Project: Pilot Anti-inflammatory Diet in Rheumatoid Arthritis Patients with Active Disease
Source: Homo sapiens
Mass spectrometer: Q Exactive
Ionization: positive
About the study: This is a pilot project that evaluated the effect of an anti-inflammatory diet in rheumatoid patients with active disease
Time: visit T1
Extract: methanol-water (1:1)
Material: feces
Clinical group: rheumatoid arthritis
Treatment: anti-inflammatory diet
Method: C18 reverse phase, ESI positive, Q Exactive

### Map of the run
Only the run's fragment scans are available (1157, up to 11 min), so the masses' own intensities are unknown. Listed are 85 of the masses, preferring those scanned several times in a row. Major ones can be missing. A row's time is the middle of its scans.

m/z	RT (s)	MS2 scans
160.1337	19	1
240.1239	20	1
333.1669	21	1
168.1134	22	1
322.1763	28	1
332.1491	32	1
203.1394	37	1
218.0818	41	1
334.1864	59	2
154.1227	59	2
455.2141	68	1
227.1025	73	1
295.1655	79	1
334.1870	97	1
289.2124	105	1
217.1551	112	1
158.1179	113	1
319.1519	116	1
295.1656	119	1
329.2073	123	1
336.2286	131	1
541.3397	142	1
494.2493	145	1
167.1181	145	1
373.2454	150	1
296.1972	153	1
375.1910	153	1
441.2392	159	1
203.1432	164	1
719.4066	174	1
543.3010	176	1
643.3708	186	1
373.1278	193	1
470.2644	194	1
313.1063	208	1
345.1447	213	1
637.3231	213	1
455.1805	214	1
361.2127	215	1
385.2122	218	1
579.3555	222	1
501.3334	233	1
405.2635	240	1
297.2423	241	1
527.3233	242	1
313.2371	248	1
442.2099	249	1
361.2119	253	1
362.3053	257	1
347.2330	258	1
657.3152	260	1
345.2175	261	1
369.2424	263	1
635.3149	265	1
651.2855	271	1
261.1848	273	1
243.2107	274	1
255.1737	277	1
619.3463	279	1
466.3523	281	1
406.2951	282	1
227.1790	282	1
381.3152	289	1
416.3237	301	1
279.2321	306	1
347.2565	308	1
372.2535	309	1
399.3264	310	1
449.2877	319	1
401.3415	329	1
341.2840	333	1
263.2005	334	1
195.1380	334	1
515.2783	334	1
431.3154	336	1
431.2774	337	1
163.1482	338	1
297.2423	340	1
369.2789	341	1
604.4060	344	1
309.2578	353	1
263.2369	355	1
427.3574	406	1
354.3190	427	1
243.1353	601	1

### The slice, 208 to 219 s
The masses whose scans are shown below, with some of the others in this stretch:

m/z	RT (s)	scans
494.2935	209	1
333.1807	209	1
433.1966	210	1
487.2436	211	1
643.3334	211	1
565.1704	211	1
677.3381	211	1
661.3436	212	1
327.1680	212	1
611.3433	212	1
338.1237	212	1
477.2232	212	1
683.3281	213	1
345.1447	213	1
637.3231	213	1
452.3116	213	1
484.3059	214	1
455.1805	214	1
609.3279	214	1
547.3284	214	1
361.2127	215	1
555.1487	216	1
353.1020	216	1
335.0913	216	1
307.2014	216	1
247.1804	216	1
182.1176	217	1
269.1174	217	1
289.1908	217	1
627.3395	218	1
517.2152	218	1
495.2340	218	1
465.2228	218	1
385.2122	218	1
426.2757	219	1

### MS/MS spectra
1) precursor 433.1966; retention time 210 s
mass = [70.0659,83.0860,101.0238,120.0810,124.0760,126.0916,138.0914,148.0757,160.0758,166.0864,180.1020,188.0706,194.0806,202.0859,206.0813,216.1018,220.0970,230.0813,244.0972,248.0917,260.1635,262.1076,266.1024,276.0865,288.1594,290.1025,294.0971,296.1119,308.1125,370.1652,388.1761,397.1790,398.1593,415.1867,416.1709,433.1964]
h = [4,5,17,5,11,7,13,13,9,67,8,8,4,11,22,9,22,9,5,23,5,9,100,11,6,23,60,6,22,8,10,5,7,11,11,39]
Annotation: The ion is C22H29N2O7+.
Fragment ions: 70.0659: C4H8N+; 83.0860: C6H11+; 101.0238: C4H5O3+; 120.0810: C8H10N+; 124.0760: C7H10NO+; 126.0916: C7H12NO+; 138.0914: C8H12NO+; 148.0757: C9H10NO+; 160.0758: C10H10NO+; 166.0864: C9H12NO2+; 180.1020: C10H14NO2+; 188.0706: C11H10NO2+; 202.0859: C12H12NO2+; 206.0813: C11H12NO3+; 216.1018: C13H14NO2+; 220.0970: C12H14NO3+; 230.0813: C13H12NO3+; 244.0972: C14H14NO3+; 248.0917: C13H14NO4+; 262.1076: C14H16NO4+; 266.1024: C13H16NO5+; 276.0865: C14H14NO5+; 288.1594: C17H22NO3+; 290.1025: C15H16NO5+; 294.0971: C14H16NO6+; 308.1125: C15H18NO6+; 370.1652: C21H24NO5+ loss of CH5NO2; 388.1761: C21H26NO6+ loss of CH3NO; 398.1593: C22H24NO6+ loss of H2O + NH3; 415.1867: C22H27N2O6+ loss of H2O; 416.1709: C22H26NO7+ loss of NH3; 433.1964: C22H29N2O7+ (precursor)

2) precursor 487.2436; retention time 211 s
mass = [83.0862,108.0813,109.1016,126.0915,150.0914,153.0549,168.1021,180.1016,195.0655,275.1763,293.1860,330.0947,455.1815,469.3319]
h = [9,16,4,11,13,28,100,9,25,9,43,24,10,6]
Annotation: Tentative formulas, best first: C26H35N2O7+, score 0.32. Fragments with one fitting formula: 153.0549 C8H9O3+, 126.0915 C7H12NO+, 108.0813 C7H10N+, 83.0862 C6H11+.

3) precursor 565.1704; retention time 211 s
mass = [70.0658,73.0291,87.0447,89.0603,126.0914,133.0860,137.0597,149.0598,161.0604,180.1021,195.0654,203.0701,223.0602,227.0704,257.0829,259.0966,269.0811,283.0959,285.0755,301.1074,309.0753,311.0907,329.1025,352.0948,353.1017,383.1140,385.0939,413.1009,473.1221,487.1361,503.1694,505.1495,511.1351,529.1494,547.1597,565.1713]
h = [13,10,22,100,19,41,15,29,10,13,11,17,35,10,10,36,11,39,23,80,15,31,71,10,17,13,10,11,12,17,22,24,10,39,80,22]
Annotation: Losses from the precursor: H2O to 547.1597, 2 H2O to 529.1494, C2H4O2 to 505.1495. Fragments with one fitting formula: 89.0603 C4H9O2+, 87.0447 C4H7O2+, 73.0291 C3H5O2+, 70.0658 C4H8N+. Often a marker: 89.0603 (polyethylene glycol unit); isomers are possible.

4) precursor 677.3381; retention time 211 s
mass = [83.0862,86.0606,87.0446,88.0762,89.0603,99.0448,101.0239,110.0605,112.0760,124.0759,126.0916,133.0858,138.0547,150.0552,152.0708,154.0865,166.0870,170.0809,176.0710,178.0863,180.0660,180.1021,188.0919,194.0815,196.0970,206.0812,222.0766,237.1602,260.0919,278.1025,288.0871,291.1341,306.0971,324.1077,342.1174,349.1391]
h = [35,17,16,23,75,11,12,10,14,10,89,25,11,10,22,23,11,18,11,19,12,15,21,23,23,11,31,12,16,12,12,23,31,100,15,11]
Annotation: Fragments with one fitting formula: 166.0870 C9H12NO2+, 154.0865 C8H12NO2+, 126.0916 C7H12NO+, 124.0759 C7H10NO+, 112.0760 C6H10NO+, 110.0605 C6H8NO+, 101.0239 C4H5O3+, 99.0448 C5H7O2+, 89.0603 C4H9O2+, 88.0762 C4H10NO+, 87.0446 C4H7O2+, 86.0606 C4H8NO+, 83.0862 C6H11+. Often a marker: 89.0603 (polyethylene glycol unit); isomers are possible.

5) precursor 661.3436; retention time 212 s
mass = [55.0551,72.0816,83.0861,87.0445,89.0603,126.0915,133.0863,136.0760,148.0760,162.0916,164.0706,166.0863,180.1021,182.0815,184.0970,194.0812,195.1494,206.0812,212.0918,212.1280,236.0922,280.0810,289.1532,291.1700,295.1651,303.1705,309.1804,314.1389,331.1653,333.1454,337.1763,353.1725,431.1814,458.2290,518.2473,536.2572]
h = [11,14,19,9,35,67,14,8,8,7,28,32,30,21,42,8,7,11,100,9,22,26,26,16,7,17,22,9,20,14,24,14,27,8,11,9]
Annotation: Tentative composition C33H49N4O10+. Another ion of the same compound would help confirm this.
Fragment ions: 55.0551: C4H7+; 72.0816: C4H10N+; 83.0861: C6H11+; 87.0445: C4H7O2+; 89.0603: C4H9O2+; 126.0915: C7H12NO+; 133.0863: C6H13O3+; 136.0760: C8H10NO+; 148.0760: C9H10NO+; 162.0916: C10H12NO+; 164.0706: C9H10NO2+; 166.0863: C9H12NO2+; 180.1021: C10H14NO2+; 182.0815: C9H12NO3+; 184.0970: C9H14NO3+; 194.0812: C10H12NO3+; 195.1494: C11H19N2O+; 206.0812: C11H12NO3+; 212.0918: C10H14NO4+; 212.1280: C11H18NO3+; 236.0922: C12H14NO4+; 291.1700: C16H23N2O3+; 295.1651: C15H23N2O4+; 303.1705: C17H23N2O3+; 309.1804: C16H25N2O4+; 314.1389: C18H20NO4+; 331.1653: C18H23N2O4+; 333.1454: C17H21N2O5+; 337.1763: C17H25N2O5+; 353.1725: C17H25N2O6+; 431.1814: C22H27N2O7+; 458.2290: C24H32N3O6+

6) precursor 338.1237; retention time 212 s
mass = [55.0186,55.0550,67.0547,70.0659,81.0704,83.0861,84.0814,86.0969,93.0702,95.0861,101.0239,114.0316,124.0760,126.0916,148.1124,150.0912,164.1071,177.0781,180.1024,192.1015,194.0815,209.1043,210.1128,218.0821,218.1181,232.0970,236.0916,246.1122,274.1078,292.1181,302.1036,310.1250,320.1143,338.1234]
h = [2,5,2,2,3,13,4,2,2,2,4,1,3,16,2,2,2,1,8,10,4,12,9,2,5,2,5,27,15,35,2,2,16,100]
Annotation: Ion C16H20NO7+, likely [M+H]+ of C16H19NO7; structure open.
Fragment ions: 55.0186: C3H3O+; 55.0550: C4H7+; 67.0547: C5H7+; 70.0659: C4H8N+; 81.0704: C6H9+; 83.0861: C6H11+; 84.0814: C5H10N+; 86.0969: C5H12N+; 93.0702: C7H9+; 95.0861: C7H11+; 101.0239: C4H5O3+; 124.0760: C7H10NO+; 126.0916: C7H12NO+; 148.1124: C10H14N+; 150.0912: C9H12NO+; 164.1071: C10H14NO+; 180.1024: C10H14NO2+; 192.1015: C11H14NO2+; 194.0815: C10H12NO3+; 209.1043: C11H15NO3+•; 210.1128: C11H16NO3+; 218.0821: C12H12NO3+; 218.1181: C13H16NO2+; 232.0970: C13H14NO3+; 236.0916: C12H14NO4+; 246.1122: C14H16NO3+ loss of C2H4O4; 274.1078: C15H16NO4+ loss of CH2O2 + H2O; 292.1181: C15H18NO5+ loss of CH2O2; 302.1036: C16H16NO5+ loss of 2 H2O; 320.1143: C16H18NO6+ loss of H2O; 338.1234: C16H20NO7+ (precursor)

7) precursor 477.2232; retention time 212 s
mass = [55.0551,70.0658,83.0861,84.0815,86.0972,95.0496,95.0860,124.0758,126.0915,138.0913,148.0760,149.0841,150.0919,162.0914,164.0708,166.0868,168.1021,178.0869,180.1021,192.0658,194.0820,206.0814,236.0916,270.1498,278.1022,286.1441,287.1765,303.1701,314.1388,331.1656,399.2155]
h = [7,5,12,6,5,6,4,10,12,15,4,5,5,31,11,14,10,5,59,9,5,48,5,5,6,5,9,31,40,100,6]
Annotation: Tentative formulas, best first: C24H33N2O8+, score 0.48. Losses from the precursor: C6H10O4 to 331.1656. Fragments with one fitting formula: 150.0919 C9H12NO+, 126.0915 C7H12NO+, 124.0758 C7H10NO+, 95.0496 C6H7O+, 84.0815 C5H10N+, 83.0861 C6H11+, 55.0551 C4H7+.

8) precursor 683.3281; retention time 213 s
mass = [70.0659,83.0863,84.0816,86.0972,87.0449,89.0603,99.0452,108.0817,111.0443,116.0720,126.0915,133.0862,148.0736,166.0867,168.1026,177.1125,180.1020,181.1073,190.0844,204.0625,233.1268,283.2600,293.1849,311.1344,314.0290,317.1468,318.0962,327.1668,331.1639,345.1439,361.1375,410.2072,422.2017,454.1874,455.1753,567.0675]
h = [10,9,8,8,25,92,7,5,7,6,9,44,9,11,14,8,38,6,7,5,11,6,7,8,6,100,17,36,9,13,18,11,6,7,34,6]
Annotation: Fragments with one fitting formula: 133.0862 C6H13O3+, 126.0915 C7H12NO+, 111.0443 C6H7O2+, 108.0817 C7H10N+, 89.0603 C4H9O2+, 87.0449 C4H7O2+, 86.0972 C5H12N+, 84.0816 C5H10N+, 83.0863 C6H11+, 70.0659 C4H8N+. Often a marker: 133.0862 (polyethylene glycol unit), 89.0603 (polyethylene glycol unit); isomers are possible.

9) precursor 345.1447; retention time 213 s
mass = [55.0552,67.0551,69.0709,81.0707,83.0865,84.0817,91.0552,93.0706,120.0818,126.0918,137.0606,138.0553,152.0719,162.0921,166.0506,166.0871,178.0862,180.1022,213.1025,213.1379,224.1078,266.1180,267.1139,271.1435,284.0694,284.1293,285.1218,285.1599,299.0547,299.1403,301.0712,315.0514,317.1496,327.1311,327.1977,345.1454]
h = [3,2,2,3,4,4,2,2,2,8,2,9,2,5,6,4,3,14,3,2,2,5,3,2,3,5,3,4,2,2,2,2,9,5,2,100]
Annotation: Ion C18H21N2O5+, likely [M+H]+ of C18H20N2O5; structure open.
Fragment ions: 55.0552: C4H7+; 67.0551: C5H7+; 69.0709: C5H9+; 81.0707: C6H9+; 83.0865: C6H11+; 84.0817: C5H10N+; 91.0552: C7H7+; 93.0706: C7H9+; 120.0818: C8H10N+; 126.0918: C7H12NO+; 137.0606: C8H9O2+; 138.0553: C7H8NO2+; 152.0719: C8H10NO2+; 162.0921: C10H12NO+; 166.0506: C8H8NO3+; 166.0871: C9H12NO2+; 178.0862: C10H12NO2+; 180.1022: C10H14NO2+; 213.1025: C13H13N2O+; 224.1078: C15H14NO+; 266.1180: C17H16NO2+ loss of CH5NO3; 267.1139: C16H15N2O2+ loss of C2H6O3; 271.1435: C16H19N2O2+ loss of C2H2O3; 284.0694: C16H12O5+•; 284.1293: C17H18NO3+ loss of CH3NO2; 299.1403: C17H19N2O3+ loss of CH2O2; 317.1496: C17H21N2O4+ loss of CO; 345.1454: C18H21N2O5+ (precursor)

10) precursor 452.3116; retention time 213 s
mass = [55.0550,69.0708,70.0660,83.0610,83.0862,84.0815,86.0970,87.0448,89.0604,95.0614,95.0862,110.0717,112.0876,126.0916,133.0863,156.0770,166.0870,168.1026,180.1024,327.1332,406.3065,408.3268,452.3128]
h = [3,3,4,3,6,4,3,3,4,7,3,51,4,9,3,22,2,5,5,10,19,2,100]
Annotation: Ion C24H42N3O5+, likely [M+H]+ of C24H41N3O5; structure open.
Fragment ions: 55.0550: C4H7+; 69.0708: C5H9+; 70.0660: C4H8N+; 83.0610: C4H7N2+; 83.0862: C6H11+; 84.0815: C5H10N+; 86.0970: C5H12N+; 87.0448: C4H7O2+; 95.0614: C5H7N2+; 95.0862: C7H11+; 110.0717: C5H8N3+; 112.0876: C5H10N3+; 126.0916: C7H12NO+; 156.0770: C6H10N3O2+; 166.0870: C9H12NO2+; 168.1026: C9H14NO2+; 180.1024: C10H14NO2+; 406.3065: C23H40N3O3+ loss of CH2O2; 452.3128: C24H42N3O5+ (precursor)
Possible structures for C24H41N3O5 [M+H]+ (probability): O=C(O)CCCCCCCCCCCCCCCCC(=O)NC(Cc1cnc[nH]1)C(=O)O (in silico), p=12%; O=C(CCCCCCCC1OC1CCCCCCCCO)NC(Cc1cnc[nH]1)C(=O)O (in silico), p=4%; other, p=84%

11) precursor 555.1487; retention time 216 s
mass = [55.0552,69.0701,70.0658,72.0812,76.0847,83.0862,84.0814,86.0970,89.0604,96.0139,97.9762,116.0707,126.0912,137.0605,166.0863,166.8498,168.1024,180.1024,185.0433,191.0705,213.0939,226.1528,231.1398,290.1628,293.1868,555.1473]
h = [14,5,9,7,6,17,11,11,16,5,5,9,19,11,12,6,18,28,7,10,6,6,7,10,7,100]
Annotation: Fragments with one fitting formula: 137.0605 C8H9O2+, 116.0707 C5H10NO2+, 89.0604 C4H9O2+, 86.0970 C5H12N+, 84.0814 C5H10N+, 83.0862 C6H11+, 72.0812 C4H10N+, 70.0658 C4H8N+, 69.0701 C5H9+. Often a marker: 89.0604 (polyethylene glycol unit), 86.0970 (leucine or isoleucine immonium), 84.0814 (lysine or pipecolate immonium); isomers are possible.

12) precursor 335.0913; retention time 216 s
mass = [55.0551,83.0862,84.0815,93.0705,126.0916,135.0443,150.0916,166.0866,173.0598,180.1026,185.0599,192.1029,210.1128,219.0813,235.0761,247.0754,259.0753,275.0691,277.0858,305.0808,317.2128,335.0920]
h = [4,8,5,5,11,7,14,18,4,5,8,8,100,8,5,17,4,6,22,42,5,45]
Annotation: The ion is C20H15O5+. Another ion of the same compound would help confirm this. Some main peaks are unassigned, so the spectrum may be mixed.

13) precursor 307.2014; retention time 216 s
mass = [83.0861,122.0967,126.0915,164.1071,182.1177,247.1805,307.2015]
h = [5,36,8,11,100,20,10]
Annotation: Tentative composition C17H27N2O3+.
Fragment ions: 83.0861: C6H11+; 122.0967: C8H12N+; 126.0915: C7H12NO+; 164.1071: C10H14NO+; 182.1177: C10H16NO2+; 247.1805: C15H23N2O+ loss of C2H4O2; 307.2015: C17H27N2O3+ (precursor)

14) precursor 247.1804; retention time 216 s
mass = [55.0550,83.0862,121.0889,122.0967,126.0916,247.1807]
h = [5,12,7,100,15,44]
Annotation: The ion is C15H23N2O+.
Fragment ions: 55.0550: C4H7+; 83.0862: C6H11+; 122.0967: C8H12N+; 126.0916: C7H12NO+; 247.1807: C15H23N2O+ (precursor)

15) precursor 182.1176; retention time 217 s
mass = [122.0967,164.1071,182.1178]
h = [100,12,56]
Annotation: The ion is C10H16NO2+.
Fragment ions: 122.0967: C8H12N+ loss of C2H4O2; 164.1071: C10H14NO+ loss of H2O; 182.1178: C10H16NO2+ (precursor)

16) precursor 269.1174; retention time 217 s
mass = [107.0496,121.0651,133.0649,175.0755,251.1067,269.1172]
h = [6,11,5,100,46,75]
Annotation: The ion is C17H17O3+.
Fragment ions: 107.0496: C7H7O+; 121.0651: C8H9O+; 133.0649: C9H9O+; 175.0755: C11H11O2+ loss of C6H6O; 251.1067: C17H15O2+ loss of H2O; 269.1172: C17H17O3+ (precursor)

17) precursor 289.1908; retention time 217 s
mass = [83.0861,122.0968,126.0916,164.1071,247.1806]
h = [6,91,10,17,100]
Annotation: The ion is C17H25N2O2+.
Fragment ions: 83.0861: C6H11+; 122.0968: C8H12N+; 126.0916: C7H12NO+; 164.1071: C10H14NO+; 247.1806: C15H23N2O+ loss of C2H2O

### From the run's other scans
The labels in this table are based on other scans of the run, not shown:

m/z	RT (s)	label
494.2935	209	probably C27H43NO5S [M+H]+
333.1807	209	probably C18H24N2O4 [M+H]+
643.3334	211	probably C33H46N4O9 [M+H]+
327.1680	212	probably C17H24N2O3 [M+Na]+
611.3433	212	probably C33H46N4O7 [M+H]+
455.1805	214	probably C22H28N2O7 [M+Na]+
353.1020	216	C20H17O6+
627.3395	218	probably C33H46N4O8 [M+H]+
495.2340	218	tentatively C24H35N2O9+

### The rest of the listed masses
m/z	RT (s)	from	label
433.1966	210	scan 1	C22H29N2O7+
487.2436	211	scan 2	no label
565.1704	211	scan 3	no label
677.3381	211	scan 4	no label
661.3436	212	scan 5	tentatively C33H49N4O10+
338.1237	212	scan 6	probably C16H19NO7 [M+H]+
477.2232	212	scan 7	no label
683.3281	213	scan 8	no label
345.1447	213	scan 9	probably C18H20N2O5 [M+H]+
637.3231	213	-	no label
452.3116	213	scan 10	probably C24H41N3O5 [M+H]+
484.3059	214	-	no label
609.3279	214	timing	probably [M+H-H2O]+ of the molecule that gives 627.3395 (C33H46N4O8)
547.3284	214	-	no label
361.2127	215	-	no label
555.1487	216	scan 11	no label
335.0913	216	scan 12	probably C20H15O5+ (the spectrum may be mixed)
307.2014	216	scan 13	tentatively C17H27N2O3+
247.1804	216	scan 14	C15H23N2O+
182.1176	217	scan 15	C10H16NO2+
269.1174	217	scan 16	C17H17O3+
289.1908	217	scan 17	C17H25N2O2+
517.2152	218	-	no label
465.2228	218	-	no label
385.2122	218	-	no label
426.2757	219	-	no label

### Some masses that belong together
- At 218 s, 2 masses probably come from one molecule, C33H46N4O8: 627.3395 [M+H]+ and 609.3279 [M+H-H2O]+.